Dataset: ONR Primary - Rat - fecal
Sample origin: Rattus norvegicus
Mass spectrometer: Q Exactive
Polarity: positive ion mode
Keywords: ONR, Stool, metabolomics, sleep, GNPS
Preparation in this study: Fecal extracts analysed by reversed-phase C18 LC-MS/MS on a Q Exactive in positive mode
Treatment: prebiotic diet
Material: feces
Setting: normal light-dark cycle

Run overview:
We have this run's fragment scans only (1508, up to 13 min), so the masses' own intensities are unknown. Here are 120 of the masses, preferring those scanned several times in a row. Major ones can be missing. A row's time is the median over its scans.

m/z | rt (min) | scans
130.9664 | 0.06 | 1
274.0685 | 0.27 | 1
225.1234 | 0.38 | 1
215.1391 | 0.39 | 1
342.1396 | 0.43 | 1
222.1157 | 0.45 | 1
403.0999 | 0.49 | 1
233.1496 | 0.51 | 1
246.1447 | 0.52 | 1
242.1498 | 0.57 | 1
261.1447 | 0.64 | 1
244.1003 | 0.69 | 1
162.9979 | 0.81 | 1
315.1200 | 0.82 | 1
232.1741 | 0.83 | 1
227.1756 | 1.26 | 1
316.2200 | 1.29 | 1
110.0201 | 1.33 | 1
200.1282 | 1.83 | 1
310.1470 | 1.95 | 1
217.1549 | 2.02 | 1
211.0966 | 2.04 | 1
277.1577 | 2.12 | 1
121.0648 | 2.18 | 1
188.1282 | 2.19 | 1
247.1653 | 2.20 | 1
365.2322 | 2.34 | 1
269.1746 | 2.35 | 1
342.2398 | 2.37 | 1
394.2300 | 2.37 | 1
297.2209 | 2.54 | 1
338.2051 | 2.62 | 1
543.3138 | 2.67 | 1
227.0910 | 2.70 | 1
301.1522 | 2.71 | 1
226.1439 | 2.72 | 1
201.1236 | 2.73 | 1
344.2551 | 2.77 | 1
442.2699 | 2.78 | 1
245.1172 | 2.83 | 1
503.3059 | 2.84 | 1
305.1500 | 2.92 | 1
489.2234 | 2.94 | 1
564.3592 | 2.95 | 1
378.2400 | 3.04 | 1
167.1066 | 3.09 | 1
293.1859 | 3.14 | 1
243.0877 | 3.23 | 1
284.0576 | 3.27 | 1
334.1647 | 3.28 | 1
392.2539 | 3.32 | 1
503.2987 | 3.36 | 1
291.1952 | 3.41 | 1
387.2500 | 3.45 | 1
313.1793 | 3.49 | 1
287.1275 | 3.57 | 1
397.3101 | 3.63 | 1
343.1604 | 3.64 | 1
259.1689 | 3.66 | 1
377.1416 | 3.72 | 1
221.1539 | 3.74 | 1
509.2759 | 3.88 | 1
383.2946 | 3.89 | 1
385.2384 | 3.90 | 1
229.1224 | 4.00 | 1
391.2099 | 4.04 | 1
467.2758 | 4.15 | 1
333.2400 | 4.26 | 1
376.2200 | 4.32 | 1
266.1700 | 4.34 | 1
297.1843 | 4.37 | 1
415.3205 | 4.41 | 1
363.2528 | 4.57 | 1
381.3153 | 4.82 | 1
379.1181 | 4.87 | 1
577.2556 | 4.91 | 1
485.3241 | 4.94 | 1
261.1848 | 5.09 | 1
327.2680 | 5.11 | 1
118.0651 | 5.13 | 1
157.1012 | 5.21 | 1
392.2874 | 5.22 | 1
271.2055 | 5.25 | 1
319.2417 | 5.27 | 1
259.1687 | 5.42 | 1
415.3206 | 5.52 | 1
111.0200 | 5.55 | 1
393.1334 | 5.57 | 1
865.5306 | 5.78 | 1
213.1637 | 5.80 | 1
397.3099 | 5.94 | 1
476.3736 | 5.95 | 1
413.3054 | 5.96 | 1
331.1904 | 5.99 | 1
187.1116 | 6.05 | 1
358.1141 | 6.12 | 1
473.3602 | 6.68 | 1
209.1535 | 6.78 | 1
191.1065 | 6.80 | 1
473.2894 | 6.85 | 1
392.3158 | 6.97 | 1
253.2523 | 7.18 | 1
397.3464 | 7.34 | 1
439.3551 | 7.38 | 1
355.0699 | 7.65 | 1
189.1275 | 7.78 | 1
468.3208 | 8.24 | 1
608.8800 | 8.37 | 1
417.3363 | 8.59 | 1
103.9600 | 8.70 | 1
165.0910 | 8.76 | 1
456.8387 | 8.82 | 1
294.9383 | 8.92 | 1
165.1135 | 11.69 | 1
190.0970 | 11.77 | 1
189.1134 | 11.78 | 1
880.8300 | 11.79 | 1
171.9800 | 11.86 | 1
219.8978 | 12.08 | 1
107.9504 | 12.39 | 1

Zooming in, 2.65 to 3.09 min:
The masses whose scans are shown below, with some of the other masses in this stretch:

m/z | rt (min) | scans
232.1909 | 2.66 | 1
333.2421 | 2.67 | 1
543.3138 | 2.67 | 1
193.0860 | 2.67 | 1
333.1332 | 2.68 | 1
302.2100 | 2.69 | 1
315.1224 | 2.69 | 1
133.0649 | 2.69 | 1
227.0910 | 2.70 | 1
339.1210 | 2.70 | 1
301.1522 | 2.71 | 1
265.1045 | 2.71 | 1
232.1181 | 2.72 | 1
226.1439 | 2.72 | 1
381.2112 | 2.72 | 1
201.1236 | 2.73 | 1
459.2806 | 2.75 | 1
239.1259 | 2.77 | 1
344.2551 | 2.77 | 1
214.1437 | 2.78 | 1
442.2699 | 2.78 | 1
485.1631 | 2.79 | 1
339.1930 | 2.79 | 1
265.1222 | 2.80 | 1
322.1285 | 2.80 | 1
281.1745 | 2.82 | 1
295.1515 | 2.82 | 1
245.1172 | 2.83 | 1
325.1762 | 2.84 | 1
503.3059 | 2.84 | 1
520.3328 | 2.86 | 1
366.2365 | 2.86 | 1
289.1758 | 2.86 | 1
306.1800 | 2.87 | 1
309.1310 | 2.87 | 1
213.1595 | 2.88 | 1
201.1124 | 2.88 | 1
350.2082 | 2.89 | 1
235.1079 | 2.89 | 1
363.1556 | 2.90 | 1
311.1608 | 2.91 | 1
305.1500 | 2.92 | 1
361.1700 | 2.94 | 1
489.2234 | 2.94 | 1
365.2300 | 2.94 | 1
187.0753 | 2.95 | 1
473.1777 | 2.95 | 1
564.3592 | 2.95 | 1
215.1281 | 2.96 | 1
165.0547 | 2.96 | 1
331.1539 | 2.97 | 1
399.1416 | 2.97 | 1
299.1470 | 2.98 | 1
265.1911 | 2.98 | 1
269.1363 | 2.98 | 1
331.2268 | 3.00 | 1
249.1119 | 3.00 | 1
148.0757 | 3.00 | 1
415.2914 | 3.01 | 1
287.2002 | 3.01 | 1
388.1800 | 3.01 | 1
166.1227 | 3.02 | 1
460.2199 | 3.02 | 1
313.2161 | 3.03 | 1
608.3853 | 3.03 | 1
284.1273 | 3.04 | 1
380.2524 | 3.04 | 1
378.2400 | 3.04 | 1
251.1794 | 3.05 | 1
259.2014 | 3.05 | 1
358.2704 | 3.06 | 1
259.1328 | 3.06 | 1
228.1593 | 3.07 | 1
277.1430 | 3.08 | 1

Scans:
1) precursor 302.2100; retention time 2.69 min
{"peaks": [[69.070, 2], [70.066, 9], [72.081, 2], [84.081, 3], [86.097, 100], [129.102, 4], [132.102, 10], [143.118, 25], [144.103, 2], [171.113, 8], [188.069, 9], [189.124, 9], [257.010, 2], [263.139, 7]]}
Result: By mass alone: 132.102 C6H14NO2+, 86.097 C5H12N+, 70.066 C4H8N+. Commonly read as 86.097 (leucine or isoleucine immonium), though other structures fit. No formula scored well. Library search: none.

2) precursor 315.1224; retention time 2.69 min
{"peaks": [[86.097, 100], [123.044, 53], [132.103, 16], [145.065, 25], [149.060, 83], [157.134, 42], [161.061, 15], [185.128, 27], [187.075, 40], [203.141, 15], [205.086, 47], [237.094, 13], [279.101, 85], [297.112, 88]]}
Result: Losses from the precursor: H2O to 297.112, 2 H2O to 279.101. By mass alone: 157.134 C8H17N2O+, 132.103 C6H14NO2+, 123.044 C7H7O2+, 86.097 C5H12N+. Commonly read as 86.097 (leucine or isoleucine immonium), though other structures fit. No formula scored well. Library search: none.

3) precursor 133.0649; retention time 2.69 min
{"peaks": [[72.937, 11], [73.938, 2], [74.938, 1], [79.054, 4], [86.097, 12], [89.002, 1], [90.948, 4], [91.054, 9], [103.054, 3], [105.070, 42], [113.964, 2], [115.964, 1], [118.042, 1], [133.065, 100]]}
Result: Losses from the precursor: CO to 105.070, C2H2O to 91.054. By mass alone: 105.070 C8H9+, 103.054 C8H7+, 91.054 C7H7+, 86.097 C5H12N+, 79.054 C6H7+. Commonly read as 91.054 (benzyl or tropylium), 86.097 (leucine or isoleucine immonium), though other structures fit. No formula scored well. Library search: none.

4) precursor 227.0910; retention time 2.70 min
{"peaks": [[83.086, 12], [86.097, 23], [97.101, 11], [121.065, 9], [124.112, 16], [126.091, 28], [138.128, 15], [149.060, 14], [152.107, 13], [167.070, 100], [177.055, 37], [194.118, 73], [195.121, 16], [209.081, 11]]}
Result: Losses from the precursor: H2O to 209.081, C2H4O2 to 167.070. By mass alone: 121.065 C8H9O+, 97.101 C7H13+, 83.086 C6H11+. No formula scored well. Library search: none.

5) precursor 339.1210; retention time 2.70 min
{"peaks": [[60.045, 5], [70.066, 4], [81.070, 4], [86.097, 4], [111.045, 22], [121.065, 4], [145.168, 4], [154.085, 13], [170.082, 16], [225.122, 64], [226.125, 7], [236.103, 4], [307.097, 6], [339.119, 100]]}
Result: By mass alone: 170.082 C8H12NO3+, 121.065 C8H9O+, 111.045 C6H7O2+, 86.097 C5H12N+, 81.070 C6H9+, 70.066 C4H8N+. No formula scored well. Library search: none.

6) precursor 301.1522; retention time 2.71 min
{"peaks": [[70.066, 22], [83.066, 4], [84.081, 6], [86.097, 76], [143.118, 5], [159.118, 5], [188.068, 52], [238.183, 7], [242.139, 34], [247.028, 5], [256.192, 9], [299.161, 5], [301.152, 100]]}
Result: Ion C15H22N2NaO3+, likely [M+Na]+ of C15H22N2O3; structure open. Confidence 0.75. Likely class: Carboxylic acids and derivatives.
Peak formulas, by exact mass: 70.066: C4H8N+; 84.081: C5H10N+; 86.097: C5H12N+; 143.118: C7H15N2O+; 159.118: C12H15+; 188.068: C9H11NNaO2+; 242.139: C13H19N2NaO+•; 301.152: C15H22N2NaO3+ precursor
Ranked candidates for C15H22N2O3 [M+Na]+: 6% H-Leu-Phe-OH, CC(C)CC(N)C(=O)NC(Cc1ccccc1)C(=O)O; 5% H-Ile-Phe, CCC(C)C(N)C(=O)NC(Cc1ccccc1)C(=O)O; 5% Phenylalanylisoleucine, CCC(C)C(NC(=O)C(N)Cc1ccccc1)C(=O)O; 3% H-Phe-Leu-OH, CC(C)CC(NC(=O)C(N)Cc1ccccc1)C(=O)O; 81% something else

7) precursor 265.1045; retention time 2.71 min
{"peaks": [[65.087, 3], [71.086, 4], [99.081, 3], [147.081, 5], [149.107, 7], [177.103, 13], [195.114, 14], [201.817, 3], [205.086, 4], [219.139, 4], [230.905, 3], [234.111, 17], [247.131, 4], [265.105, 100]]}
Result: Tentative composition C12H18NaO5+. Another ion of the same compound would help confirm this.

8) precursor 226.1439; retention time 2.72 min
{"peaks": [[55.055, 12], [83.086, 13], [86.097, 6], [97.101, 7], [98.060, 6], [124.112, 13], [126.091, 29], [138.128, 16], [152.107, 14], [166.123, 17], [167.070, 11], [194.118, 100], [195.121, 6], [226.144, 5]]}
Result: Ion C12H20NO3+, likely [M+H]+ of C12H19NO3; structure open. Confidence 0.88.
Peak formulas, by exact mass: 55.055: C4H7+; 83.086: C6H11+; 86.097: C5H12N+; 97.101: C7H13+; 98.060: C5H8NO+; 124.112: C8H14N+; 126.091: C7H12NO+; 138.128: C9H16N+ (loss of C3H4O3); 152.107: C9H14NO+ (loss of C3H6O2); 166.123: C10H16NO+ (loss of C2H4O2); 167.070: C9H11O3+ (loss of C3H9N); 194.118: C11H16NO2+ (loss of CH4O); 226.144: C12H20NO3+ precursor

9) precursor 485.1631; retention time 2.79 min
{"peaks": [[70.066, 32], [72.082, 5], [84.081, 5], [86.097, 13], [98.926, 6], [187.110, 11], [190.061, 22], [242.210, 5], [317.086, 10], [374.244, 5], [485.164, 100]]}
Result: By mass alone: 86.097 C5H12N+, 84.081 C5H10N+, 72.082 C4H10N+, 70.066 C4H8N+. Commonly read as 86.097 (leucine or isoleucine immonium), 84.081 (lysine or pipecolate immonium), 70.066 (proline immonium), though other structures fit. No formula scored well. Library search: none.

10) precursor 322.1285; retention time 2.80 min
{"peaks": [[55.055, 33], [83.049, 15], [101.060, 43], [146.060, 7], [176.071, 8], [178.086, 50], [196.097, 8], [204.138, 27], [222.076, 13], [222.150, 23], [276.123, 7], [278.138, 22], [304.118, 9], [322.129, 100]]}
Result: Composition C16H20NO6+; not identified further. Confidence 0.98.
Peak formulas, by exact mass: 55.055: C4H7+; 83.049: C5H7O+; 101.060: C5H9O2+; 146.060: C9H8NO+; 176.071: C10H10NO2+; 178.086: C10H12NO2+; 196.097: C10H14NO3+; 204.138: C13H18NO+; 222.076: C11H12NO4+; 222.150: C13H20NO2+ (loss of C3O4); 276.123: C15H18NO4+ (loss of CH2O2); 278.138: C15H20NO4+ (loss of CO2); 304.118: C16H18NO5+ (loss of H2O); 322.129: C16H20NO6+ precursor

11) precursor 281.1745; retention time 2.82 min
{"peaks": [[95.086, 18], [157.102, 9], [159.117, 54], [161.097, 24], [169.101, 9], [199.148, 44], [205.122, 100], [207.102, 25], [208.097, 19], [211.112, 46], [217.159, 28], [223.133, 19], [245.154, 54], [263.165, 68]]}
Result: Ion C16H25O4+, likely [M+H]+ of C16H24O4; structure open. Confidence 0.71.
Peak formulas, by exact mass: 95.086: C7H11+; 159.117: C12H15+; 161.097: C11H13O+; 169.101: C13H13+; 199.148: C15H19+; 205.122: C13H17O2+ (loss of C3H8O2); 207.102: C12H15O3+ (loss of C4H10O); 211.112: C15H15O+; 217.159: C15H21O+ (loss of CH2O2 + H2O); 223.133: C13H19O3+ (loss of C3H6O); 245.154: C16H21O2+ (loss of 2 H2O); 263.165: C16H23O3+ (loss of H2O)
Ranked candidates for C16H24O4 [M+H]+: 11% CC1CCCC=CC2CC(O)CC2C(O)C=CC(=O)O1; 11% CC1CCC2C(C)C(=O)OC34CC23C1CCC(C)(O)O4; 78% something else

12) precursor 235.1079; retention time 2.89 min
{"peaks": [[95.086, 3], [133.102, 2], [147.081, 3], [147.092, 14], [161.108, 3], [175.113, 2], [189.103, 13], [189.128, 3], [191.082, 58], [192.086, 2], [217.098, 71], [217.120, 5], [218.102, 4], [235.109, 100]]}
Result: Composition C12H15N2O3+; not identified further. Confidence 1.00.
Peak formulas, by exact mass: 147.092: C9H11N2+ (loss of C3H4O3); 189.103: C11H13N2O+ (loss of CH2O2); 191.082: C10H11N2O2+ (loss of C2H4O); 217.098: C12H13N2O2+ (loss of H2O); 235.109: C12H15N2O3+ precursor

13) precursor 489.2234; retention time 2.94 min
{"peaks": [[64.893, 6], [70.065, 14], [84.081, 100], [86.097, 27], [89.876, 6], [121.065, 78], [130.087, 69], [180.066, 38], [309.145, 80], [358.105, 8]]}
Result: Tentative formulas, best first: C25H33N2O8+ 0.71. Under C25H33N2O8+: peaks explained: 309.145 C15H21N2O5+, 180.066 C9H10NO3+, 130.087 C6H12NO2+, 121.065 C8H9O+, 86.097 C5H12N+, 84.081 C5H10N+, 70.065 C4H8N+. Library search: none.

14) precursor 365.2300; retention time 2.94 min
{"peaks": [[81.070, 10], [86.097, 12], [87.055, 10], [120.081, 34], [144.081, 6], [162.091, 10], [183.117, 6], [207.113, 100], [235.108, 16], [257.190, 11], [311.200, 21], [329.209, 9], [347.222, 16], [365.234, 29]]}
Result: Losses from the precursor: 3 H2O to 311.200. By mass alone: 144.081 C10H10N+, 120.081 C8H10N+, 87.055 C3H7N2O+, 86.097 C5H12N+, 81.070 C6H9+. Commonly read as 120.081 (phenylalanine immonium), though other structures fit. Tentative formulas, best first: C17H29N6O3+ 0.10. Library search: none.

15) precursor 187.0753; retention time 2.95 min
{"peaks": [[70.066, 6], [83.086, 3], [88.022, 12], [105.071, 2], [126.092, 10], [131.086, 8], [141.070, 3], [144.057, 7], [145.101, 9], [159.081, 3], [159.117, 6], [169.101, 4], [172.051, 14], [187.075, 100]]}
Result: Losses from the precursor: CO to 159.081, CH2O2 to 141.070. By mass alone: 141.070 C11H9+, 131.086 C10H11+, 126.092 C7H12NO+, 70.066 C4H8N+. Commonly read as 70.066 (proline immonium), though other structures fit. No formula scored well. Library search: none.

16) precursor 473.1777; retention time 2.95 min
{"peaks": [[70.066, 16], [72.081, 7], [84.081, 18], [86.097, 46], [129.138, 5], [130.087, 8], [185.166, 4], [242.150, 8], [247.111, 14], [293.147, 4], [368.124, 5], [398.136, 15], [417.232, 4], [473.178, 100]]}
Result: By mass alone: 130.087 C6H12NO2+, 129.138 C7H17N2+, 86.097 C5H12N+, 84.081 C5H10N+, 72.081 C4H10N+, 70.066 C4H8N+. Commonly read as 86.097 (leucine or isoleucine immonium), 84.081 (lysine or pipecolate immonium), 70.066 (proline immonium), though other structures fit. No formula scored well. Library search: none.

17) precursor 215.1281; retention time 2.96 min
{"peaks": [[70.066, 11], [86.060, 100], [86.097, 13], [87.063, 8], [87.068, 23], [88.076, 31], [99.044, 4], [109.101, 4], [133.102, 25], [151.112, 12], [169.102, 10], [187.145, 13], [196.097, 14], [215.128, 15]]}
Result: Losses from the precursor: CH2O2 + H2O to 151.112. By mass alone: 151.112 C10H15O+, 86.097 C5H12N+, 70.066 C4H8N+. No formula scored well. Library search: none.

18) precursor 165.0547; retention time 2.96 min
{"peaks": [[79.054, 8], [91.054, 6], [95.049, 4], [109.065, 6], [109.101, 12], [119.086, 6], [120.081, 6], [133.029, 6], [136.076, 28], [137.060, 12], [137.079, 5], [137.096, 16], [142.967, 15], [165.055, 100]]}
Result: Losses from the precursor: CO to 137.060, CH4O to 133.029, C2H2O3 to 91.054, C3H2O3 to 79.054. By mass alone: 137.060 C8H9O2+, 109.065 C7H9O+, 95.049 C6H7O+, 91.054 C7H7+, 79.054 C6H7+. Commonly read as 91.054 (benzyl or tropylium), though other structures fit. No formula scored well. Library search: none.

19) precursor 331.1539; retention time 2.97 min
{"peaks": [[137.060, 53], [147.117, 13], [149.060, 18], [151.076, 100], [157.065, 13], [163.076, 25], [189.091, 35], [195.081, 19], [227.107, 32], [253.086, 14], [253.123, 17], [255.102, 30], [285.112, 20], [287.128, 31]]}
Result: Composition C19H23O5+; not identified further. Confidence 1.00.
Peak formulas, by exact mass: 137.060: C8H9O2+; 147.117: C11H15+; 149.060: C9H9O2+; 151.076: C9H11O2+; 157.065: C11H9O+; 163.076: C10H11O2+; 189.091: C12H13O2+; 195.081: C14H11O+; 227.107: C15H15O2+; 253.086: C16H13O3+; 253.123: C17H17O2+ (loss of C2H6O3); 255.102: C16H15O3+ (loss of C3H8O2); 285.112: C17H17O4+ (loss of C2H6O); 287.128: C17H19O4+ (loss of C2H4O)

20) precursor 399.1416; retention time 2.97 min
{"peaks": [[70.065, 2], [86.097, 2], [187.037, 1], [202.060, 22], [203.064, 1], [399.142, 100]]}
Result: Tentative composition C20H24NaO7+. This scan alone may not settle the call. Confidence 0.82.
Peak formulas, by exact mass: 202.060: C10H11NaO3+•; 399.142: C20H24NaO7+ precursor
Ranked candidates for C20H24O7 [M+Na]+: 6% COc1cc(C(O)C(CO)Oc2ccc(CC=CO)cc2OC)ccc1O; 4% COc1cc(C(O)C(CO)Oc2ccc(C=CCO)cc2OC)ccc1O; 4% CC=Cc1cc(O)c(OC(C)C(O)c2cc(O)c(O)c(OC)c2)c(OC)c1 (in silico); 86% something else

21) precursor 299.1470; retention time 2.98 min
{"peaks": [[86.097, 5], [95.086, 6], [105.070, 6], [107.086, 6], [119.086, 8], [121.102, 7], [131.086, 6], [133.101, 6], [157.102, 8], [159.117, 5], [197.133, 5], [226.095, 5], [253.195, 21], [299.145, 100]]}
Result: By mass alone: 159.117 C12H15+, 133.101 C10H13+, 131.086 C10H11+, 121.102 C9H13+, 119.086 C9H11+, 107.086 C8H11+, 105.070 C8H9+, 95.086 C7H11+, 86.097 C5H12N+. Commonly read as 86.097 (leucine or isoleucine immonium), though other structures fit. No formula scored well. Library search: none.

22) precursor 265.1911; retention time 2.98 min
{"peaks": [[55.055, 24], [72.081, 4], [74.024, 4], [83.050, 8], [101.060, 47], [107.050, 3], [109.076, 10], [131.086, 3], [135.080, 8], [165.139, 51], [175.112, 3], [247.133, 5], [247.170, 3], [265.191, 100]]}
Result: Tentative composition C15H25N2O2+. Confidence 0.63.
Peak formulas, by exact mass: 55.055: C4H7+; 72.081: C4H10N+; 74.024: C2H4NO2+; 83.050: C5H7O+; 101.060: C5H9O2+; 107.050: C7H7O+; 109.076: C6H9N2+; 131.086: C10H11+; 135.080: C9H11O+; 165.139: C10H17N2+; 175.112: C12H15O+ (loss of C3H10N2O); 265.191: C15H25N2O2+ precursor

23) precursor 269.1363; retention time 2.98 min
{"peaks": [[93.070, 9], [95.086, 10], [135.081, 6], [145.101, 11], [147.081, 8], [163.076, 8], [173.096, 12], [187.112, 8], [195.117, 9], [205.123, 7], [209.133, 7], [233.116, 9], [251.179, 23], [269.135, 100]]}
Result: Tentative composition C12H22NaO5+. Another ion of the same compound would help confirm this.

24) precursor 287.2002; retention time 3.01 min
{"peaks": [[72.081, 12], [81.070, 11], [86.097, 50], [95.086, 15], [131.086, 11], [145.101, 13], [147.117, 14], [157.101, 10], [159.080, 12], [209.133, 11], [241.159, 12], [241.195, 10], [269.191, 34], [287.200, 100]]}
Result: Losses from the precursor: H2O to 269.191, CH2O2 to 241.195, C2H6O to 241.159. By mass alone: 157.101 C12H13+, 147.117 C11H15+, 145.101 C11H13+, 131.086 C10H11+, 95.086 C7H11+, 86.097 C5H12N+, 81.070 C6H9+, 72.081 C4H10N+. Commonly read as 86.097 (leucine or isoleucine immonium), though other structures fit. No formula scored well. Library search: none.

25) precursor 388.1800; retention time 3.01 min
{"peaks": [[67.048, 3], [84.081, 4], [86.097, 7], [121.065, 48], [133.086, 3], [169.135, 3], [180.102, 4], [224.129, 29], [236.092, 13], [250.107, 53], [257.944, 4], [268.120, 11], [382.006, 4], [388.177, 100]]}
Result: By mass alone: 133.086 C6H13O3+, 121.065 C8H9O+, 86.097 C5H12N+, 84.081 C5H10N+. No formula scored well. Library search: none.

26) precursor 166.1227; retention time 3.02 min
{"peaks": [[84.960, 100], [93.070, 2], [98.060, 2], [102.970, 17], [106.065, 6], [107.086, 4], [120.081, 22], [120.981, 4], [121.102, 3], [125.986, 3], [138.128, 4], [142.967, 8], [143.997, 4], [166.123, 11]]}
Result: Tentative composition C10H16NO+. Much of the strong signal is not assigned to this ion.

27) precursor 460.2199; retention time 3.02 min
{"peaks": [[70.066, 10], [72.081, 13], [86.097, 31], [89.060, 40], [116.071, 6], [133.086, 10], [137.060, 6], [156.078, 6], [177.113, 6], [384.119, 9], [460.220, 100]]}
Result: Tentative composition C25H31N3NaO4+. This scan alone may not settle the call. Confidence 0.81.
Peak formulas, by exact mass: 70.066: C4H8N+; 72.081: C4H10N+; 86.097: C5H12N+; 116.071: C5H10NO2+; 137.060: C8H9O2+; 156.078: C9H11NNa+; 460.220: C25H31N3NaO4+ precursor

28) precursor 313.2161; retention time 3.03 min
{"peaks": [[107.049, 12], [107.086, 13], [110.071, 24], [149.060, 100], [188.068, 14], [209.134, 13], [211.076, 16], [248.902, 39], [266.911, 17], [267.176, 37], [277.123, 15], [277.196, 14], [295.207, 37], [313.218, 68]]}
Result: Tentatively dydrogesterone, CC(=O)C1CCC2C3C=CC4=CC(=O)CCC4(C)C3CCC12C (C21H28O2, [M+H]+). Confidence 0.56.
Peak formulas, by exact mass: 107.049: C7H7O+; 107.086: C8H11+; 149.060: C9H9O2+; 277.196: C21H25+ (loss of 2 H2O); 295.207: C21H27O+ (loss of H2O); 313.218: C21H29O2+ precursor
Ranked candidates for C21H28O2 [M+H]+: 56% dydrogesterone, CC(=O)C1CCC2C3C=CC4=CC(=O)CCC4(C)C3CCC12C; 44% something else

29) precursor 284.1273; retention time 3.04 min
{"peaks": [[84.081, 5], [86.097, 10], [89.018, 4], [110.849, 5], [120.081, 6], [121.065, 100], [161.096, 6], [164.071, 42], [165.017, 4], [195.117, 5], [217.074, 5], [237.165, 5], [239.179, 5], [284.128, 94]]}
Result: Ion C17H18NO3+, likely [M+H]+ of C17H17NO3; structure open. Confidence 0.84.
Peak formulas, by exact mass: 84.081: C5H10N+; 86.097: C5H12N+; 120.081: C8H10N+; 121.065: C8H9O+; 161.096: C11H13O+; 164.071: C9H10NO2+; 195.117: C15H15+ (loss of C2H3NO3); 284.128: C17H18NO3+ precursor

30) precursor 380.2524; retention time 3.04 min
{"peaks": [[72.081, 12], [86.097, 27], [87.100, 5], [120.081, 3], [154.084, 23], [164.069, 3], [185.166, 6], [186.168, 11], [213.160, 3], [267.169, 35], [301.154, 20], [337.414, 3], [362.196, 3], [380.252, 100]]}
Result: Ion C18H35N3NaO4+, likely [M+Na]+ of C18H35N3O4; structure open. Confidence 0.88.
Peak formulas, by exact mass: 72.081: C4H10N+; 86.097: C5H12N+; 120.081: C8H10N+; 154.084: C6H13NNaO2+; 164.069: C7H11NNaO2+; 185.166: C10H21N2O+; 213.160: C11H21N2O2+; 267.169: C12H24N2NaO3+; 380.252: C18H35N3NaO4+ precursor

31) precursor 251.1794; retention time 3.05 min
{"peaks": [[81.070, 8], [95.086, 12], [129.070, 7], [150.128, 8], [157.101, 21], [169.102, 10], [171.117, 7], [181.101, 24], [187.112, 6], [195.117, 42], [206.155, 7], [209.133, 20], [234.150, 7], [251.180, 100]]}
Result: Tentative composition C19H23+. Confidence 0.79.
Peak formulas, by exact mass: 81.070: C6H9+; 95.086: C7H11+; 129.070: C10H9+; 157.101: C12H13+ (loss of C7H10); 169.102: C13H13+ (loss of C6H10); 171.117: C13H15+ (loss of C6H8); 181.101: C14H13+ (loss of C5H10); 195.117: C15H15+ (loss of C4H8); 209.133: C16H17+ (loss of C3H6); 251.180: C19H23+ precursor

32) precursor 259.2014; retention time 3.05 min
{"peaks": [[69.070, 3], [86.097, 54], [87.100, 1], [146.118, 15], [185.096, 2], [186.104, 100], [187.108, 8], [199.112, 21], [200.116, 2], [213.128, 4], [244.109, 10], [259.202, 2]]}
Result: Ion C13H27N2O3+, likely [M+H]+ of C13H26N2O3; structure open. Much of the strong signal is not assigned to this ion.

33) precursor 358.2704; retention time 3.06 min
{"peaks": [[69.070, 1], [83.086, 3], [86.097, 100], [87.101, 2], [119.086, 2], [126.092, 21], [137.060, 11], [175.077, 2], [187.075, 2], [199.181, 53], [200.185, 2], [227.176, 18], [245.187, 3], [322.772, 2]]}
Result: Appears at about the same time as scan 30, and together they fit one molecule, C18H35N3O4, as [M+Na]+ there and [M+H]+ here. So this ion is probably C18H36N3O4+.
Peak formulas, by exact mass: 86.097: C5H12N+; 126.092: C7H12NO+; 137.060: C8H9O2+; 199.181: C11H23N2O+; 227.176: C12H23N2O2+
Ranked candidates for C18H35N3O4 [M+H]+: 15% Leu-leu-leu, CC(C)CC(N)C(=O)NC(CC(C)C)C(=O)NC(CC(C)C)C(=O)O; 4% Ile-Ile-Ile, CCC(C)C(N)C(=O)NC(C(=O)NC(C(=O)O)C(C)CC)C(C)CC; 81% something else

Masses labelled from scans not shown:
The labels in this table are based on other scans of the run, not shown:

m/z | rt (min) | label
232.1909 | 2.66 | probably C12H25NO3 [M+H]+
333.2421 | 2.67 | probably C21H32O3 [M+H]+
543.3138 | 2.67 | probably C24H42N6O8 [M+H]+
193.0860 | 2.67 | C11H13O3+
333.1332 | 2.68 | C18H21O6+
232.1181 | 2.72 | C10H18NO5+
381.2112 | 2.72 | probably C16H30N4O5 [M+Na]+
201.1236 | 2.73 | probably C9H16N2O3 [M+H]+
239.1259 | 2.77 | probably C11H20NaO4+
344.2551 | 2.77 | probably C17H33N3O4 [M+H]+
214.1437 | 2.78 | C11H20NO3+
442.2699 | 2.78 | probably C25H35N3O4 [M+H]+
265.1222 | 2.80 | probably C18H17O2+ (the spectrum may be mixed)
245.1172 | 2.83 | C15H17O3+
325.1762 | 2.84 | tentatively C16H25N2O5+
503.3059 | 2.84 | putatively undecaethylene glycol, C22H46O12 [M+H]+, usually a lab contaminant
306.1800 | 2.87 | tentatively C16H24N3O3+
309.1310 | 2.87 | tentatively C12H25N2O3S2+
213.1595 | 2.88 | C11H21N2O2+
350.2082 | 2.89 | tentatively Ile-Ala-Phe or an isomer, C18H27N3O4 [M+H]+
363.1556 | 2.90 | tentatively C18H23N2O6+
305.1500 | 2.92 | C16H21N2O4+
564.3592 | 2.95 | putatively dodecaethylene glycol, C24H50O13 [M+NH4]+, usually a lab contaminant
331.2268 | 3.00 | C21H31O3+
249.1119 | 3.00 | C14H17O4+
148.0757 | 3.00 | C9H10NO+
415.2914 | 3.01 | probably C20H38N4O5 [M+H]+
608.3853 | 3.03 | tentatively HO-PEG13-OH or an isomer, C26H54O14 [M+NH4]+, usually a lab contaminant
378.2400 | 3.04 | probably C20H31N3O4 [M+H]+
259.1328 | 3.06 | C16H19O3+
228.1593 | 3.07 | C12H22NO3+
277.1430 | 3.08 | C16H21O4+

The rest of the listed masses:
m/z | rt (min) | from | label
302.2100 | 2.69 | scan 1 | unlabelled
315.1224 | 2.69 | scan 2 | unlabelled
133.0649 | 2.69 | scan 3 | unlabelled
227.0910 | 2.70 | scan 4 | unlabelled
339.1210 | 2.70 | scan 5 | unlabelled
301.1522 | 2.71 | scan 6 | probably C15H22N2O3 [M+Na]+
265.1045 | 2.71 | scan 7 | tentatively C12H18NaO5+
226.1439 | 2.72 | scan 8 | probably C12H19NO3 [M+H]+
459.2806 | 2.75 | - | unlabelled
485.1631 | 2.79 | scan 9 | unlabelled
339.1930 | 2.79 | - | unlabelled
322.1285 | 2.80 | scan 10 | C16H20NO6+
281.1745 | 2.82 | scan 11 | probably C16H24O4 [M+H]+
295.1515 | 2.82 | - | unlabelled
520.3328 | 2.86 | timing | probably [M+NH4]+ of the molecule that gives 503.3059 (putatively undecaethylene glycol), usually a lab contaminant
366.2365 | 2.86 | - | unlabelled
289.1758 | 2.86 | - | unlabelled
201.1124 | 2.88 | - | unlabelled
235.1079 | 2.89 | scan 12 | C12H15N2O3+
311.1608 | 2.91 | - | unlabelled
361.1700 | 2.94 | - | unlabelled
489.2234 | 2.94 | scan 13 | unlabelled
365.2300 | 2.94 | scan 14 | unlabelled
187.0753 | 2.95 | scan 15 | unlabelled
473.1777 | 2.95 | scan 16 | unlabelled
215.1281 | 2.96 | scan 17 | unlabelled
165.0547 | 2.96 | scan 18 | unlabelled
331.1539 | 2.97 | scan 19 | C19H23O5+
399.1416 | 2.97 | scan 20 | tentatively C20H24NaO7+
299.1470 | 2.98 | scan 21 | unlabelled
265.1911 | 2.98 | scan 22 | tentatively C15H25N2O2+
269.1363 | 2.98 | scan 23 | tentatively C12H22NaO5+
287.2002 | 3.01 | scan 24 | unlabelled
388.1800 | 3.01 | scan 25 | unlabelled
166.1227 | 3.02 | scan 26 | tentatively C10H16NO+ (the spectrum may be mixed)
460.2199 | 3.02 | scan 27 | tentatively C25H31N3NaO4+
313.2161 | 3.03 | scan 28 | tentatively dydrogesterone, C21H28O2 [M+H]+
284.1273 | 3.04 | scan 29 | probably C17H17NO3 [M+H]+
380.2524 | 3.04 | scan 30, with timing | probably [M+Na]+ of the molecule that gives 358.2704 (C18H35N3O4)
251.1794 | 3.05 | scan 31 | tentatively C19H23+
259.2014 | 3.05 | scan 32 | probably C13H26N2O3 [M+H]+ (the spectrum may be mixed)
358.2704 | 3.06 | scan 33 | probably C18H35N3O4 [M+H]+

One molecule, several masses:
- At 2.84 min, 2 masses probably come from one molecule, putatively undecaethylene glycol (C22H46O12), usually a lab contaminant: 503.3059 [M+H]+ and 520.3328 [M+NH4]+.
- At 3.06 min, 2 masses probably come from one molecule, C18H35N3O4: 358.2704 [M+H]+ and 380.2524 [M+Na]+.